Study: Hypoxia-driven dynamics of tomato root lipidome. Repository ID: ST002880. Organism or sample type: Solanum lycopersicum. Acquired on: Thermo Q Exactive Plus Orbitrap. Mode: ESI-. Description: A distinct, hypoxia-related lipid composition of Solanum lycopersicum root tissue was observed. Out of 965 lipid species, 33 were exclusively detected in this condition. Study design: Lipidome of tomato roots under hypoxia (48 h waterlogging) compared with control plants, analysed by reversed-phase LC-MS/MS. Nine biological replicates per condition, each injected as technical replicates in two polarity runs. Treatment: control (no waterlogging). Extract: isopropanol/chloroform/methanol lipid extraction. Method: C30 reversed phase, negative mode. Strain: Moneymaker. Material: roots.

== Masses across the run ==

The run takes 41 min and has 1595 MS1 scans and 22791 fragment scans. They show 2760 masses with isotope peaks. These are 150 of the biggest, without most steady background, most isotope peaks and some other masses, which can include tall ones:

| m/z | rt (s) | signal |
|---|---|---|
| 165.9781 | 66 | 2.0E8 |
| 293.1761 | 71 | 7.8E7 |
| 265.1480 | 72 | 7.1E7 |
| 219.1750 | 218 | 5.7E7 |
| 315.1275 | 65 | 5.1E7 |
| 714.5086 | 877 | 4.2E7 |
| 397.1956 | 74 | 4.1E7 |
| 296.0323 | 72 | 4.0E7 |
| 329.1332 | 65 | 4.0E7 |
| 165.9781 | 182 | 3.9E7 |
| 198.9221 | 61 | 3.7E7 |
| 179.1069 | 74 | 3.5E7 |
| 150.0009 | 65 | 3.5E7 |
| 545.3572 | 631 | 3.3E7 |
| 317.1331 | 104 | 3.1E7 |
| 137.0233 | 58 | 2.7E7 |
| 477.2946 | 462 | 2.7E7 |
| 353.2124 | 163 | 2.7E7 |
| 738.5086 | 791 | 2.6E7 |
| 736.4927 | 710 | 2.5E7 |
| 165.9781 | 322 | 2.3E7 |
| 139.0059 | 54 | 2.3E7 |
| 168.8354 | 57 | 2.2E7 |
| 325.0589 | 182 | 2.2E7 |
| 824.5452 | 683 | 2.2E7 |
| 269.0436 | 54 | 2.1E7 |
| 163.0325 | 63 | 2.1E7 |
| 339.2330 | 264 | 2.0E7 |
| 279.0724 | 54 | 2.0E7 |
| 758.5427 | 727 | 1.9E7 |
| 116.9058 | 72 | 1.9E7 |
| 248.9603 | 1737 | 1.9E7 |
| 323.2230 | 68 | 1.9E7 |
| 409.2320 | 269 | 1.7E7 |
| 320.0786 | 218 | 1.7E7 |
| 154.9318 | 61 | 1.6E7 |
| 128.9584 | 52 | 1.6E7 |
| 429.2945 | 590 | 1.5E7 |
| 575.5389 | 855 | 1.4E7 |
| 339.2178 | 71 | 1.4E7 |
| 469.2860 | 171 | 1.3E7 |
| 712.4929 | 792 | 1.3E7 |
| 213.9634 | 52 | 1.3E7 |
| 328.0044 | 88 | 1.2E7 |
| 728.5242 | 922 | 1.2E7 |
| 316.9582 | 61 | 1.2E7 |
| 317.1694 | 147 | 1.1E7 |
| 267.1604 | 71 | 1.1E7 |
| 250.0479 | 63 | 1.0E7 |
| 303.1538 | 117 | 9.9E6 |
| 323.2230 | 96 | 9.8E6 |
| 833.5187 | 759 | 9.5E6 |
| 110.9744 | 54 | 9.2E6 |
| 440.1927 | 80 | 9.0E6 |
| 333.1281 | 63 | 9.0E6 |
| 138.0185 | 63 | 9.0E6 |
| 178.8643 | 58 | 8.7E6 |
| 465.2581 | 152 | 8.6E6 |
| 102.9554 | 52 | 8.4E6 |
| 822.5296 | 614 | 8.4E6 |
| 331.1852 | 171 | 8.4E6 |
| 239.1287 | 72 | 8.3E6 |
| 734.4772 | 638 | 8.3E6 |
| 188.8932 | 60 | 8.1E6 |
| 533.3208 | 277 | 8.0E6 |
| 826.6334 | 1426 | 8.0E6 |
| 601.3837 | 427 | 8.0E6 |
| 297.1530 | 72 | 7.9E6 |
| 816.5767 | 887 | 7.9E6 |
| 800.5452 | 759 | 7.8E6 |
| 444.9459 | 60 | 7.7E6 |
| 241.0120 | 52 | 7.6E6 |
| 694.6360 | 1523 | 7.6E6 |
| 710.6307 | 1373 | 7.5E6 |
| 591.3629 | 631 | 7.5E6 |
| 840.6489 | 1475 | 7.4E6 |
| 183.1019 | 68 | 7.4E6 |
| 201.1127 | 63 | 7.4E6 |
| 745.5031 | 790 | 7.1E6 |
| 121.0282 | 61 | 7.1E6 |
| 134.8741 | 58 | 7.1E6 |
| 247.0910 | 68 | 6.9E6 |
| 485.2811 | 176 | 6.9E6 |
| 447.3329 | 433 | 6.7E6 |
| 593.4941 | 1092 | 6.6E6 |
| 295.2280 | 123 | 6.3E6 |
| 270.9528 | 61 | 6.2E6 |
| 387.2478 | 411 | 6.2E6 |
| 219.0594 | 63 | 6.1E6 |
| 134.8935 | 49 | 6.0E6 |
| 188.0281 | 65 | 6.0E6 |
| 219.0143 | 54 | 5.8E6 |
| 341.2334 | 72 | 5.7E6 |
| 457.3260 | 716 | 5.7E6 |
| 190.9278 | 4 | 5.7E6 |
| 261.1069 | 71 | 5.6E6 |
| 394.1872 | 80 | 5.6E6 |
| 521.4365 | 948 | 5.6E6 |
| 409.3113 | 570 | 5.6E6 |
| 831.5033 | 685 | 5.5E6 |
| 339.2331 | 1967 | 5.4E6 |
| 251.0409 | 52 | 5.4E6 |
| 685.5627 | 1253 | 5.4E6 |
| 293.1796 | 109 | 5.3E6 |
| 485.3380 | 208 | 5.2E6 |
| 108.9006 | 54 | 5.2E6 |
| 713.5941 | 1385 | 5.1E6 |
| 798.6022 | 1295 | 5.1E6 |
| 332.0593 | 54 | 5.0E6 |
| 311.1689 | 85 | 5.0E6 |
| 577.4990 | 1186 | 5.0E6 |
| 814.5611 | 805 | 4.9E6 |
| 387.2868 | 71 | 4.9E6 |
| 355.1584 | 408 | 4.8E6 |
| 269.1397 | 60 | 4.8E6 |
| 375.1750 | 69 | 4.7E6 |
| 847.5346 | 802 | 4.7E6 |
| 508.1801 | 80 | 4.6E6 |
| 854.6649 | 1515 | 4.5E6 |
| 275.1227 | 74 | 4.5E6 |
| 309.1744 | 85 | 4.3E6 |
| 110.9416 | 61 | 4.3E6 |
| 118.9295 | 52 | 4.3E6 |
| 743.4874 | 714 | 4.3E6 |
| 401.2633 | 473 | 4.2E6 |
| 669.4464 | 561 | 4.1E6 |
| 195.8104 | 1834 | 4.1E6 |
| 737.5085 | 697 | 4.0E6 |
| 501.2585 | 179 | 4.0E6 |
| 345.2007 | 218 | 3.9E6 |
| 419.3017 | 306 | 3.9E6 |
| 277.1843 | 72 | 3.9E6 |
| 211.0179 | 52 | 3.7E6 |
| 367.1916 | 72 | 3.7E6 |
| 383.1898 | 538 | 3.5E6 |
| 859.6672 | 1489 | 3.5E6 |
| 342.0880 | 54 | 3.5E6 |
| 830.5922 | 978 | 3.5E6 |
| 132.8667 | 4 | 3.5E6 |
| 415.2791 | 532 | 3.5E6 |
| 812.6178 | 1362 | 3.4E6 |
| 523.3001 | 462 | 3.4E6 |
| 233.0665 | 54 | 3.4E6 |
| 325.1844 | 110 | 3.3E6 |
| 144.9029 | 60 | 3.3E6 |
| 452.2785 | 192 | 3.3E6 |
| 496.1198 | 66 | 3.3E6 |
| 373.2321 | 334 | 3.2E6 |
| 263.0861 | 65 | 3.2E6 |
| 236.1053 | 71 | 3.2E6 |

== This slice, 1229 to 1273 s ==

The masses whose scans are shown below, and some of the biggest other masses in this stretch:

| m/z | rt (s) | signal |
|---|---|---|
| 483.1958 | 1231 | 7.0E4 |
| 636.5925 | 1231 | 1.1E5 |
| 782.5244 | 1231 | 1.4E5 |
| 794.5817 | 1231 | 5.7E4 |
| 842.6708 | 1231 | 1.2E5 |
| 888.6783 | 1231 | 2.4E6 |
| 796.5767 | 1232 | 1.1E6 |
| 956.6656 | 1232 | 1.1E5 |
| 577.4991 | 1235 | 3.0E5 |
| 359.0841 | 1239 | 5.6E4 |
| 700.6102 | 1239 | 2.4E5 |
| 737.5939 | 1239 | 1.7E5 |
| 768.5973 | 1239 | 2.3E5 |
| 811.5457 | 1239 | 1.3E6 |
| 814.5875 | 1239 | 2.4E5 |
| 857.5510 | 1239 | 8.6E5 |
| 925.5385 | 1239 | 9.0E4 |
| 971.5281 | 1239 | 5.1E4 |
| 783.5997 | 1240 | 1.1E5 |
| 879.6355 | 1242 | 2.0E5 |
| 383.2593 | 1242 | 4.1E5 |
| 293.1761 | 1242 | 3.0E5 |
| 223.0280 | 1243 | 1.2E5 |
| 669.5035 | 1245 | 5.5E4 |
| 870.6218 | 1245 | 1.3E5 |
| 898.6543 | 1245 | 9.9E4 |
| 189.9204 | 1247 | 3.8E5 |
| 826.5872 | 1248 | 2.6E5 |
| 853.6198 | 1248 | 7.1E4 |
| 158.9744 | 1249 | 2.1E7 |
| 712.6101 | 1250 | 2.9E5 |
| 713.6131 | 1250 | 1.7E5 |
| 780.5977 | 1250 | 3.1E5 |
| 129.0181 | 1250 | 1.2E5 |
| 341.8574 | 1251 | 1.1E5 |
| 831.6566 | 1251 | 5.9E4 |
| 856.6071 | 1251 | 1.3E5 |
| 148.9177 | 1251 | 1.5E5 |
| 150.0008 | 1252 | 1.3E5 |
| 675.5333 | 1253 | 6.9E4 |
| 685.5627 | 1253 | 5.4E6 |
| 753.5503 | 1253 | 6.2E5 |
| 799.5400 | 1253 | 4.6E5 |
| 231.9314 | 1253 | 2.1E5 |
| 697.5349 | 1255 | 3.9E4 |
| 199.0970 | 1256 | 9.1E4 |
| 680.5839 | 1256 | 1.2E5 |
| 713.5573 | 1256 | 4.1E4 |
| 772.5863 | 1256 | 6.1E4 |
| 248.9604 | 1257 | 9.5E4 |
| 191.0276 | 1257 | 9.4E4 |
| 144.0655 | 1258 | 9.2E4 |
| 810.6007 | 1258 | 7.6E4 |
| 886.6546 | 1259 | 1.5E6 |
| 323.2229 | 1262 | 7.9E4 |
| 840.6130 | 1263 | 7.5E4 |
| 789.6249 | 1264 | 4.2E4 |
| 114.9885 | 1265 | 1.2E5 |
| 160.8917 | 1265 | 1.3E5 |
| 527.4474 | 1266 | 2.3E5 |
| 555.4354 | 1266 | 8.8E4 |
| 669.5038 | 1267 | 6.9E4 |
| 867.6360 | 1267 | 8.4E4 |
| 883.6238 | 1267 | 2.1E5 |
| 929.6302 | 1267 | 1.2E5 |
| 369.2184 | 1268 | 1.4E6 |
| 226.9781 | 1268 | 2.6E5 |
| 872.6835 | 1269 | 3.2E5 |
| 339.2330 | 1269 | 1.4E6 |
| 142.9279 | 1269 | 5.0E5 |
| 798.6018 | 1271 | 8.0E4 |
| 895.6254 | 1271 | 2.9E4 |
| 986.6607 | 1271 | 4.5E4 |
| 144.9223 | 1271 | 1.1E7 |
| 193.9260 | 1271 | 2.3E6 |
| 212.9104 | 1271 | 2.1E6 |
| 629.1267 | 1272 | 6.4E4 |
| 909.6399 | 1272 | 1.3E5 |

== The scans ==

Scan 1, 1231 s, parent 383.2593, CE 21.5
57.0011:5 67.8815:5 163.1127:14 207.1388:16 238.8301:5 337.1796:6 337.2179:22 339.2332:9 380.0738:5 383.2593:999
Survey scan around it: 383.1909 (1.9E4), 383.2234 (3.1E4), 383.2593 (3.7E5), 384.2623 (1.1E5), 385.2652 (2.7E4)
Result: Likely formula C25H36O3 ([M-H]-, ion C25H35O3-). Confidence 0.96. Class: Benzene and substituted derivatives.
Annotated peaks:
163.1127: C11H15O-
207.1388: C13H19O2-
337.2179: C23H29O2-
339.2332: C23H31O2-
383.2593: C25H35O3- (precursor)

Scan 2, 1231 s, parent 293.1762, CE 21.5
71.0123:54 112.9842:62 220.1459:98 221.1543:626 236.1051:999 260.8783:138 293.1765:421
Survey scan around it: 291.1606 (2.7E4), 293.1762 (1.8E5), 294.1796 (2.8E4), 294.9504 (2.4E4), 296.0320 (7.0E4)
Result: Likely formula C17H26O4 ([M-H]-, ion C17H25O4-). Confidence 0.99.
Possible structures for C17H26O4 [M-H]- (probability):
CC(C)(C)C1=CC(O)(CCC(=O)O)C=C(C(C)(C)C)C1=O: 37%
CCOC(=O)C1=CC(O)(C(C)(C)C)C(=O)C(C(C)(C)C)=C1: 4%
(3,5-ditert-butyl-4-hydroxyphenyl) 3-hydroxypropanoate, CC(C)(C)c1cc(OC(=O)CCO)cc(C(C)(C)C)c1O: 4%
not listed: 55%
Annotated peaks:
221.1543: C14H21O2-
236.1051: C13H16O4-•
293.1765: C17H25O4- (precursor)

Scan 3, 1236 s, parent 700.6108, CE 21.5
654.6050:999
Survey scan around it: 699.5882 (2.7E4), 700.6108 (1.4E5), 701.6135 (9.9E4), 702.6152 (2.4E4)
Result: The ion is C41H82NO7-. Confidence 1.00. Class: Sphingolipids.
Annotated peaks:
654.6050: C40H80NO5-

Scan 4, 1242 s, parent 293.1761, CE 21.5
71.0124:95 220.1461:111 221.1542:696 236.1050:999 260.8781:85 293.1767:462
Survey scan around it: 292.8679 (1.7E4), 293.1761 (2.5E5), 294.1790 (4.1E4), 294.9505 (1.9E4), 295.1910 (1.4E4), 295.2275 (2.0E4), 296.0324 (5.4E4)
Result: Likely formula C17H26O4 ([M-H]-, ion C17H25O4-). Confidence 0.99.
Possible structures for C17H26O4 [M-H]- (probability):
CC(C)(C)C1=CC(O)(CCC(=O)O)C=C(C(C)(C)C)C1=O: 37%
CCOC(=O)C1=CC(O)(C(C)(C)C)C(=O)C(C(C)(C)C)=C1: 4%
(3,5-ditert-butyl-4-hydroxyphenyl) 3-hydroxypropanoate, CC(C)(C)c1cc(OC(=O)CCO)cc(C(C)(C)C)c1O: 4%
not listed: 55%
Annotated peaks:
220.1461: C14H20O2-•
221.1542: C14H21O2-
236.1050: C13H16O4-•
293.1767: C17H25O4- (precursor)

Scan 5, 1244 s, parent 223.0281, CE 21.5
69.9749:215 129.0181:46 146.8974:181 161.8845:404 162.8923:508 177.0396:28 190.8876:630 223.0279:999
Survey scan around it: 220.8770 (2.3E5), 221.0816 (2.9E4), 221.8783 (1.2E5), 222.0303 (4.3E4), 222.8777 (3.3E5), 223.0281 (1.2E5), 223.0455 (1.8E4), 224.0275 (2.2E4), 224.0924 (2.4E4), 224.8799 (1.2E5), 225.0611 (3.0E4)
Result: Likely inorganic or metal-containing ion. Confidence 0.80. The spectrum may be mixed.

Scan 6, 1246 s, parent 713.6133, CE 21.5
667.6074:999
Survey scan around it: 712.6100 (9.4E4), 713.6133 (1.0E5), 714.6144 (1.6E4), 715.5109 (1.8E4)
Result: The ion is C42H82NO7-. What was isolated is the M+1 isotope of that ion.

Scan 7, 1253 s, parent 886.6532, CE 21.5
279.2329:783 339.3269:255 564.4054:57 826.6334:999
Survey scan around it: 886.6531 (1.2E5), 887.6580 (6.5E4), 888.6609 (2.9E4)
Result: Lipid: PC 18:2_22:0 (C48H92NO8P, [M+HCOO]-).
Annotated peaks:
279.2329: C18H31O2-
339.3269: C22H43O2-
826.6334: C47H89NO8P-

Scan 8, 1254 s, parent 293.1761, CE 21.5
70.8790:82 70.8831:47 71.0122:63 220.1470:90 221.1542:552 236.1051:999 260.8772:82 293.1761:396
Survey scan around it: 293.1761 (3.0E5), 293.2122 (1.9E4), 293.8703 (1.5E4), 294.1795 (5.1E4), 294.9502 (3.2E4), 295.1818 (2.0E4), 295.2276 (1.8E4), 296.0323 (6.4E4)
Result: Likely formula C17H26O4 ([M-H]-, ion C17H25O4-). Confidence 0.99.
Possible structures for C17H26O4 [M-H]- (probability):
CC(C)(C)C1=CC(O)(CCC(=O)O)C=C(C(C)(C)C)C1=O: 37%
CCOC(=O)C1=CC(O)(C(C)(C)C)C(=O)C(C(C)(C)C)=C1: 4%
(3,5-ditert-butyl-4-hydroxyphenyl) 3-hydroxypropanoate, CC(C)(C)c1cc(OC(=O)CCO)cc(C(C)(C)C)c1O: 4%
not listed: 55%
Annotated peaks:
221.1542: C14H21O2-
236.1051: C13H16O4-•
293.1761: C17H25O4- (precursor)

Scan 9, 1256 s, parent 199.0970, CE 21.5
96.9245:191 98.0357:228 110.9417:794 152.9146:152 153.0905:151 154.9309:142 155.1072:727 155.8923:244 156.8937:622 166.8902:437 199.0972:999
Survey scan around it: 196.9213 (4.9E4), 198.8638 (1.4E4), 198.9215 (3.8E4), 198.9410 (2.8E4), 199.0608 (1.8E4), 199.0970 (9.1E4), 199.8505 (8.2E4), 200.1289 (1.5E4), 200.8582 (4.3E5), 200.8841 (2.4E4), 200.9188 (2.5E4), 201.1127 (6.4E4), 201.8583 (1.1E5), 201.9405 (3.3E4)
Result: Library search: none. No confident formula. Losses from the precursor: CO2 to 155.1072. The spectrum may be mixed.

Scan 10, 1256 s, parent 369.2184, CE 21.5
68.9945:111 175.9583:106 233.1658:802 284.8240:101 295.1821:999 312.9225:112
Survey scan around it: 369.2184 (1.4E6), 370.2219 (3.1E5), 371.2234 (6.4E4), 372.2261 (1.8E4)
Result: Tentative composition C22H29N2O3-. This scan alone may not settle the call. Confidence 0.82.
Annotated peaks:
233.1658: C14H21N2O-
295.1821: C19H23N2O-

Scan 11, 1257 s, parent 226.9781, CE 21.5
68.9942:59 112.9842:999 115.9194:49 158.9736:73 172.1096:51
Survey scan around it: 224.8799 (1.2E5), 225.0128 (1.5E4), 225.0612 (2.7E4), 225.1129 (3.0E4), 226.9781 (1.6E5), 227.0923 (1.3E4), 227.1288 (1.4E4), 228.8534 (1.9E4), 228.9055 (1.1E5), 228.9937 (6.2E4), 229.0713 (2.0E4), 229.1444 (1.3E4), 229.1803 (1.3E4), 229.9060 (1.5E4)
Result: Likely inorganic or metal-containing ion. This scan alone may not settle the call. Confidence 0.78.

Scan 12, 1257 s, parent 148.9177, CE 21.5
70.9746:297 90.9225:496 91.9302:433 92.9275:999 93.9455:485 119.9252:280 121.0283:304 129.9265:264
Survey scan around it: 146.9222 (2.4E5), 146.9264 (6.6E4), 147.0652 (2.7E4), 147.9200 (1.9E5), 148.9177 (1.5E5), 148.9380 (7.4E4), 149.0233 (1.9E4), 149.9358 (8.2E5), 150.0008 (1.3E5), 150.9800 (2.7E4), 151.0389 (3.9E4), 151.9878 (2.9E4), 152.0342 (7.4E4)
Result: Likely inorganic or metal-containing ion. Confidence 0.80.

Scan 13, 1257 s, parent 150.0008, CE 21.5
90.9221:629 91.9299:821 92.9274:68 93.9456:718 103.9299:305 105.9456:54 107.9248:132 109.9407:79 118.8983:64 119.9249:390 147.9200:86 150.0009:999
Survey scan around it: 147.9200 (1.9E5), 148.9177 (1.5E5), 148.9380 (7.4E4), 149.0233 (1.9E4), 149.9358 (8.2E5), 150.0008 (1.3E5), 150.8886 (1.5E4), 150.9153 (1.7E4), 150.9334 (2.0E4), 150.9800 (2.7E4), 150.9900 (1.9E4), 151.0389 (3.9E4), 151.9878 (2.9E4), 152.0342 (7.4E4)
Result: Likely inorganic or metal-containing ion. Confidence 0.80. The spectrum may be mixed.

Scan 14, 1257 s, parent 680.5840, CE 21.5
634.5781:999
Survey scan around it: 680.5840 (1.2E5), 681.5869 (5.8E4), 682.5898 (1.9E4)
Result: Tentative composition C41H78NO6-. Confidence 0.87.
Annotated peaks:
634.5781: C40H76NO4-

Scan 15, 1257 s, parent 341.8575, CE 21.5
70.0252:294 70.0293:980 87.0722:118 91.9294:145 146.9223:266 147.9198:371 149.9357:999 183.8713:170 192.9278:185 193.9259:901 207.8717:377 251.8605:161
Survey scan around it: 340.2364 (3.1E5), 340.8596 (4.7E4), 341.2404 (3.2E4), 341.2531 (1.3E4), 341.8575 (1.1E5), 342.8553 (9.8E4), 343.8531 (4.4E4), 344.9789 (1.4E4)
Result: Likely inorganic or metal-containing ion. Confidence 0.80.

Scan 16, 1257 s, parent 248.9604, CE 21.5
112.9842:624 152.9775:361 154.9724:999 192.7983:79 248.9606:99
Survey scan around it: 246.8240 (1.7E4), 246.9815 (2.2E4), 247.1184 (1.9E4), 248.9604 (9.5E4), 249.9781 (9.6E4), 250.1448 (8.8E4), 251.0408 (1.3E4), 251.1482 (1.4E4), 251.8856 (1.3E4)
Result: Likely inorganic or metal-containing ion. Confidence 0.80.

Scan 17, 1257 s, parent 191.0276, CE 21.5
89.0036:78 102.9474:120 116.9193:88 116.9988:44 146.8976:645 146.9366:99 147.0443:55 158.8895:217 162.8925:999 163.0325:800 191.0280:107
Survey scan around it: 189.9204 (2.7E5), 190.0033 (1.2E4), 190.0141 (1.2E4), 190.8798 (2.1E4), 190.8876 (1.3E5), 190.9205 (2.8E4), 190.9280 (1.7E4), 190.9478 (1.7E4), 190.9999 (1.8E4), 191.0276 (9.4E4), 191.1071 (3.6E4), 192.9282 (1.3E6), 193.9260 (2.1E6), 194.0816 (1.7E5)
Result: Likely inorganic or metal-containing ion. Confidence 0.80. The spectrum may be mixed.

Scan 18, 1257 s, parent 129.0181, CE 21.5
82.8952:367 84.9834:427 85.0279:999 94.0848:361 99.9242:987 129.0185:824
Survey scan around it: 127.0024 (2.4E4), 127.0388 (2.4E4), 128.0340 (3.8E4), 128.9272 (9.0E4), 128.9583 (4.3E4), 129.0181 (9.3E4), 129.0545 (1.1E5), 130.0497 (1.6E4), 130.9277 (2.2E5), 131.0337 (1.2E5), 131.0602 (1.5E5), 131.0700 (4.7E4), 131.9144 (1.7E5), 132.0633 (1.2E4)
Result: Likely inorganic or metal-containing ion. This scan alone may not settle the call. Confidence 0.78. The spectrum may be mixed.

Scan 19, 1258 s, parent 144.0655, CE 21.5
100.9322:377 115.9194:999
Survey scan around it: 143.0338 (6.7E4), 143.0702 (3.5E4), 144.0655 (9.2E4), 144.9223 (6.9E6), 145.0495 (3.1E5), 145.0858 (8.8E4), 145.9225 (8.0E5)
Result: Likely inorganic or metal-containing ion. Confidence 0.80.

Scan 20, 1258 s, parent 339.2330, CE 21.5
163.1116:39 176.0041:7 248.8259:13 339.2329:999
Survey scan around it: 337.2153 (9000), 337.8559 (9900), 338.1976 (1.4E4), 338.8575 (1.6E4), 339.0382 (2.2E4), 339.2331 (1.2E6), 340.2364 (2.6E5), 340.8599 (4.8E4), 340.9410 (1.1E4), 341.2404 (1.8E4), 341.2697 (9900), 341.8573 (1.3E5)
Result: Tentative composition C23H31O2-.

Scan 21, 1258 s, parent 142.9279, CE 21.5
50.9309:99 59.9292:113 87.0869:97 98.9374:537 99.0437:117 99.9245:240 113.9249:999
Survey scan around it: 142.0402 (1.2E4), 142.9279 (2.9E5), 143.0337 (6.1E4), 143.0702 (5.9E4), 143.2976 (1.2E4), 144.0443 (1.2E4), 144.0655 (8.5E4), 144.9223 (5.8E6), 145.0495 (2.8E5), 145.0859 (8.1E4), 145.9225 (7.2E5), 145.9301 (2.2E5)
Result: Likely inorganic or metal-containing ion. Confidence 0.80.

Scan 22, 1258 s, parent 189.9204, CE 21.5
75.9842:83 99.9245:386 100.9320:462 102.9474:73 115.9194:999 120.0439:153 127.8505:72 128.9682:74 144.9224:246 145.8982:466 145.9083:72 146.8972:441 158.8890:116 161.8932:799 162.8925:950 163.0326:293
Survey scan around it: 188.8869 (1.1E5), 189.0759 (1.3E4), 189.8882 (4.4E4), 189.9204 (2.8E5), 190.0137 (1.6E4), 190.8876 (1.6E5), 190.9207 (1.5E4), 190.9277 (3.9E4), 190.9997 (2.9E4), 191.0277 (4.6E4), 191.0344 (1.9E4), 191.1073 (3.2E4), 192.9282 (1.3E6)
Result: Likely inorganic or metal-containing ion. Confidence 0.80.

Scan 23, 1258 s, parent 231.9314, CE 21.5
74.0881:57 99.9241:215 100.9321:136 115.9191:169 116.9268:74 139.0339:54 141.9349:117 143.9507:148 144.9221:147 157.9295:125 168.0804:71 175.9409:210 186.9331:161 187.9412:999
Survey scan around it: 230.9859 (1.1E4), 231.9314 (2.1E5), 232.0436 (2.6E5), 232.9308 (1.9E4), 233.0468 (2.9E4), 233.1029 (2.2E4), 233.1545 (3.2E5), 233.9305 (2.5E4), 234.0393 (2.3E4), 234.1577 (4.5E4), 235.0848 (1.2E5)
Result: Likely inorganic or metal-containing ion. Confidence 0.80. The spectrum may be mixed.

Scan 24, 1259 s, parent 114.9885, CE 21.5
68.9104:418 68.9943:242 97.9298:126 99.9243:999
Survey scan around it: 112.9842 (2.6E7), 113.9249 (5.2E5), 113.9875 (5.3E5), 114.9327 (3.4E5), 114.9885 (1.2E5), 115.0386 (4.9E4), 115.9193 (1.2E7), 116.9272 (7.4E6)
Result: Likely inorganic or metal-containing ion. Confidence 0.80. The spectrum may be mixed.

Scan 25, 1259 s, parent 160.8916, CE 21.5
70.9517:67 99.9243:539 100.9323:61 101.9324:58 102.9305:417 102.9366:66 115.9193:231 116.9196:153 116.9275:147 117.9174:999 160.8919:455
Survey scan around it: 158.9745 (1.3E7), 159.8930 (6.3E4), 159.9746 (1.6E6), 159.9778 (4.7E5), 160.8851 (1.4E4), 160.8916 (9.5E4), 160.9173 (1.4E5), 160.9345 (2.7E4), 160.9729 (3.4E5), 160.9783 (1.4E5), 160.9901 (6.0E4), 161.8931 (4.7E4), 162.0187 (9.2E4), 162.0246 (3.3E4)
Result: Likely inorganic or metal-containing ion. Confidence 0.80. The spectrum may be mixed.

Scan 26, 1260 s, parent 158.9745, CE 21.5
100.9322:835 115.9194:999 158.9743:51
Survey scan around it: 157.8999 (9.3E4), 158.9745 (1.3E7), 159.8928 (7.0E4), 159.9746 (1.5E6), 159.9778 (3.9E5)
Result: Likely inorganic or metal-containing ion. Confidence 0.80.

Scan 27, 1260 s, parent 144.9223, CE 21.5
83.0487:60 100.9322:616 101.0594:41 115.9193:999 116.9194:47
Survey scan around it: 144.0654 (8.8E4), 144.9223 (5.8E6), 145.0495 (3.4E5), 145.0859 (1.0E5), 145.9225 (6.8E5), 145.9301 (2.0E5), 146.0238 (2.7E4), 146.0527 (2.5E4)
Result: Likely inorganic or metal-containing ion. Confidence 0.80.

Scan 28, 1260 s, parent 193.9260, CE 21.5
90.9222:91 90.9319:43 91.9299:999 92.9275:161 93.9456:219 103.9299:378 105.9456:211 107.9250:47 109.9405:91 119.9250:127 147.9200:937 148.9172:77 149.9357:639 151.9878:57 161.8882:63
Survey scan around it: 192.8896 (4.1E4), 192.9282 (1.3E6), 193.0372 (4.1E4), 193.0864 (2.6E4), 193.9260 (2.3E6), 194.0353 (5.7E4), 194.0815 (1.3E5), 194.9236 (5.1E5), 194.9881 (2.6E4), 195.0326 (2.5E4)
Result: Likely inorganic or metal-containing ion. Confidence 0.80.

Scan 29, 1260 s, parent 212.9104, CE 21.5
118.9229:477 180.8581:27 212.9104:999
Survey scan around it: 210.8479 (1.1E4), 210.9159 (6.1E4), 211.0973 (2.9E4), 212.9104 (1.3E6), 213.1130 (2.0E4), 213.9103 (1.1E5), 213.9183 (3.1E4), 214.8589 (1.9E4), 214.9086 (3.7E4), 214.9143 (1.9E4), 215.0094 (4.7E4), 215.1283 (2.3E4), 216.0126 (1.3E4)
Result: Likely inorganic or metal-containing ion. Confidence 0.80.

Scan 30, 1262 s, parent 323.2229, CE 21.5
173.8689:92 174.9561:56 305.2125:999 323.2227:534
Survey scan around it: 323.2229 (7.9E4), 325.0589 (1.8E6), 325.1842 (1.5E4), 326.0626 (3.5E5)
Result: The ion is C19H31O4-. Confidence 0.99.
Annotated peaks:
305.2125: C19H29O3-
323.2227: C19H31O4- (precursor)

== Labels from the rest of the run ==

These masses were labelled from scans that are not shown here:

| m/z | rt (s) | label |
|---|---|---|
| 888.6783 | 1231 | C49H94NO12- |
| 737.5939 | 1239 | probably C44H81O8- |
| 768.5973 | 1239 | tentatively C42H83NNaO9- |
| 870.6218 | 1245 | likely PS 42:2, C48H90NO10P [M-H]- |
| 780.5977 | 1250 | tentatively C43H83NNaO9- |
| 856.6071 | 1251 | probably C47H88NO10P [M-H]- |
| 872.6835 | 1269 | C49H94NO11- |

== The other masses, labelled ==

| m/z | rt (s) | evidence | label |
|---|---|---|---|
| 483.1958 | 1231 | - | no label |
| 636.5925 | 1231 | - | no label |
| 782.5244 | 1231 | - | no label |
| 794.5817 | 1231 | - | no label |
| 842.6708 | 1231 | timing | probably [M-H]- of the molecule that gives 888.6783 (C48H93NO10) |
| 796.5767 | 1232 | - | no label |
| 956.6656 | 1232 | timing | probably [M+HCOO+HCOONa]- of the molecule that gives 888.6783 (C48H93NO10) |
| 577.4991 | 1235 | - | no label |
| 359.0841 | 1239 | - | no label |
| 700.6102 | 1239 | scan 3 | C41H82NO7- |
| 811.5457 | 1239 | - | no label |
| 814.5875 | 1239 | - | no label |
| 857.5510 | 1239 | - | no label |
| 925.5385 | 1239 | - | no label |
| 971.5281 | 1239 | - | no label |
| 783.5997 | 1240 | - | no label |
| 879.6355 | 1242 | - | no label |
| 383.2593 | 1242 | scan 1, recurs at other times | probably C25H36O3 [M-H]- (perhaps background, or a peak's tail) |
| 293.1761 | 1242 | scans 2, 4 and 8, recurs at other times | probably C17H26O4 [M-H]- (perhaps background, or a peak's tail) |
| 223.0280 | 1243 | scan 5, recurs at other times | probably an inorganic or metal-containing ion (perhaps background, or a peak's tail) |
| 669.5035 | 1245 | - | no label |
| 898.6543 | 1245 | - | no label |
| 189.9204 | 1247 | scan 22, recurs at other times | probably an inorganic or metal-containing ion (perhaps background, or a peak's tail) |
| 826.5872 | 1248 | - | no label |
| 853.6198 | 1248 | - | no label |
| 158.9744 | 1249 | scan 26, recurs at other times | probably an inorganic or metal-containing ion (perhaps background, or a peak's tail) |
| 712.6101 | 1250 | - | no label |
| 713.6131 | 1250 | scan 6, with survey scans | probably an isotope peak of 712.6101 |
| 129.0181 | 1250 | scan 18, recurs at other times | probably an inorganic or metal-containing ion (perhaps background, or a peak's tail) |
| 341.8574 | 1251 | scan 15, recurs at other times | probably an inorganic or metal-containing ion (perhaps background, or a peak's tail) |
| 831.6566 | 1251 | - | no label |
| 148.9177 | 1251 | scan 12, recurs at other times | probably an inorganic or metal-containing ion (perhaps background, or a peak's tail) |
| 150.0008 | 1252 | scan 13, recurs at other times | probably an inorganic or metal-containing ion (perhaps background, or a peak's tail) |
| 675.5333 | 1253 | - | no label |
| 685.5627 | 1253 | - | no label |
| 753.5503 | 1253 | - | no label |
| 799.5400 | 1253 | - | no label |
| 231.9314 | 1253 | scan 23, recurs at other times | probably an inorganic or metal-containing ion (perhaps background, or a peak's tail) |
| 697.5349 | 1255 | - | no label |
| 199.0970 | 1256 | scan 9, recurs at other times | no label (perhaps background, or a peak's tail) |
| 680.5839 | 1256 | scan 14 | tentatively C41H78NO6- |
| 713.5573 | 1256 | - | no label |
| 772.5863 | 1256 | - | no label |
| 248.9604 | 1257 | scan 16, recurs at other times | probably an inorganic or metal-containing ion (perhaps background, or a peak's tail) |
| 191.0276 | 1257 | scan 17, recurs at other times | probably an inorganic or metal-containing ion (perhaps background, or a peak's tail) |
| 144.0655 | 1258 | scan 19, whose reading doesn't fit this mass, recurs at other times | no label (perhaps background, or a peak's tail) |
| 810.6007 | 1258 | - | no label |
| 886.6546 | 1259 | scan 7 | PC 18:2_22:0, C48H92NO8P [M+HCOO]- |
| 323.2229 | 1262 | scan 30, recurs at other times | C19H31O4- (perhaps background, or a peak's tail) |
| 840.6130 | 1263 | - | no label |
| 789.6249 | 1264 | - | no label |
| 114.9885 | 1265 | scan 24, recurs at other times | probably an inorganic or metal-containing ion (perhaps background, or a peak's tail) |
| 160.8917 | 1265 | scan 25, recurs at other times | probably an inorganic or metal-containing ion (perhaps background, or a peak's tail) |
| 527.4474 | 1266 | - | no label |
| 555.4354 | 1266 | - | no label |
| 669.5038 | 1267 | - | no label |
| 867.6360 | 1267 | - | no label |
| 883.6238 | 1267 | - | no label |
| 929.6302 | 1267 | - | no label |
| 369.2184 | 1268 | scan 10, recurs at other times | tentatively C22H29N2O3- (perhaps background, or a peak's tail) |
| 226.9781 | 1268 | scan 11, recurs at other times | probably an inorganic or metal-containing ion (perhaps background, or a peak's tail) |
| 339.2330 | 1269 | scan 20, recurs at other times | tentatively C23H31O2- (perhaps background, or a peak's tail) |
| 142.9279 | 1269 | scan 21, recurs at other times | probably an inorganic or metal-containing ion (perhaps background, or a peak's tail) |
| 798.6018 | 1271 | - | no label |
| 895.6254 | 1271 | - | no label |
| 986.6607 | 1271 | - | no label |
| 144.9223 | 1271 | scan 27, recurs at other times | probably an inorganic or metal-containing ion (perhaps background, or a peak's tail) |
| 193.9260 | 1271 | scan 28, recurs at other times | probably an inorganic or metal-containing ion (perhaps background, or a peak's tail) |
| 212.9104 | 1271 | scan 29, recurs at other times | probably an inorganic or metal-containing ion (perhaps background, or a peak's tail) |
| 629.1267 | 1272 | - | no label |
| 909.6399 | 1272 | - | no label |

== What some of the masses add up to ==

- At 1231 s, 3 masses probably come from one molecule, C48H93NO10: 888.6783 [M+HCOO]-, 842.6708 [M-H]- and 956.6656 [M+HCOO+HCOONa]-.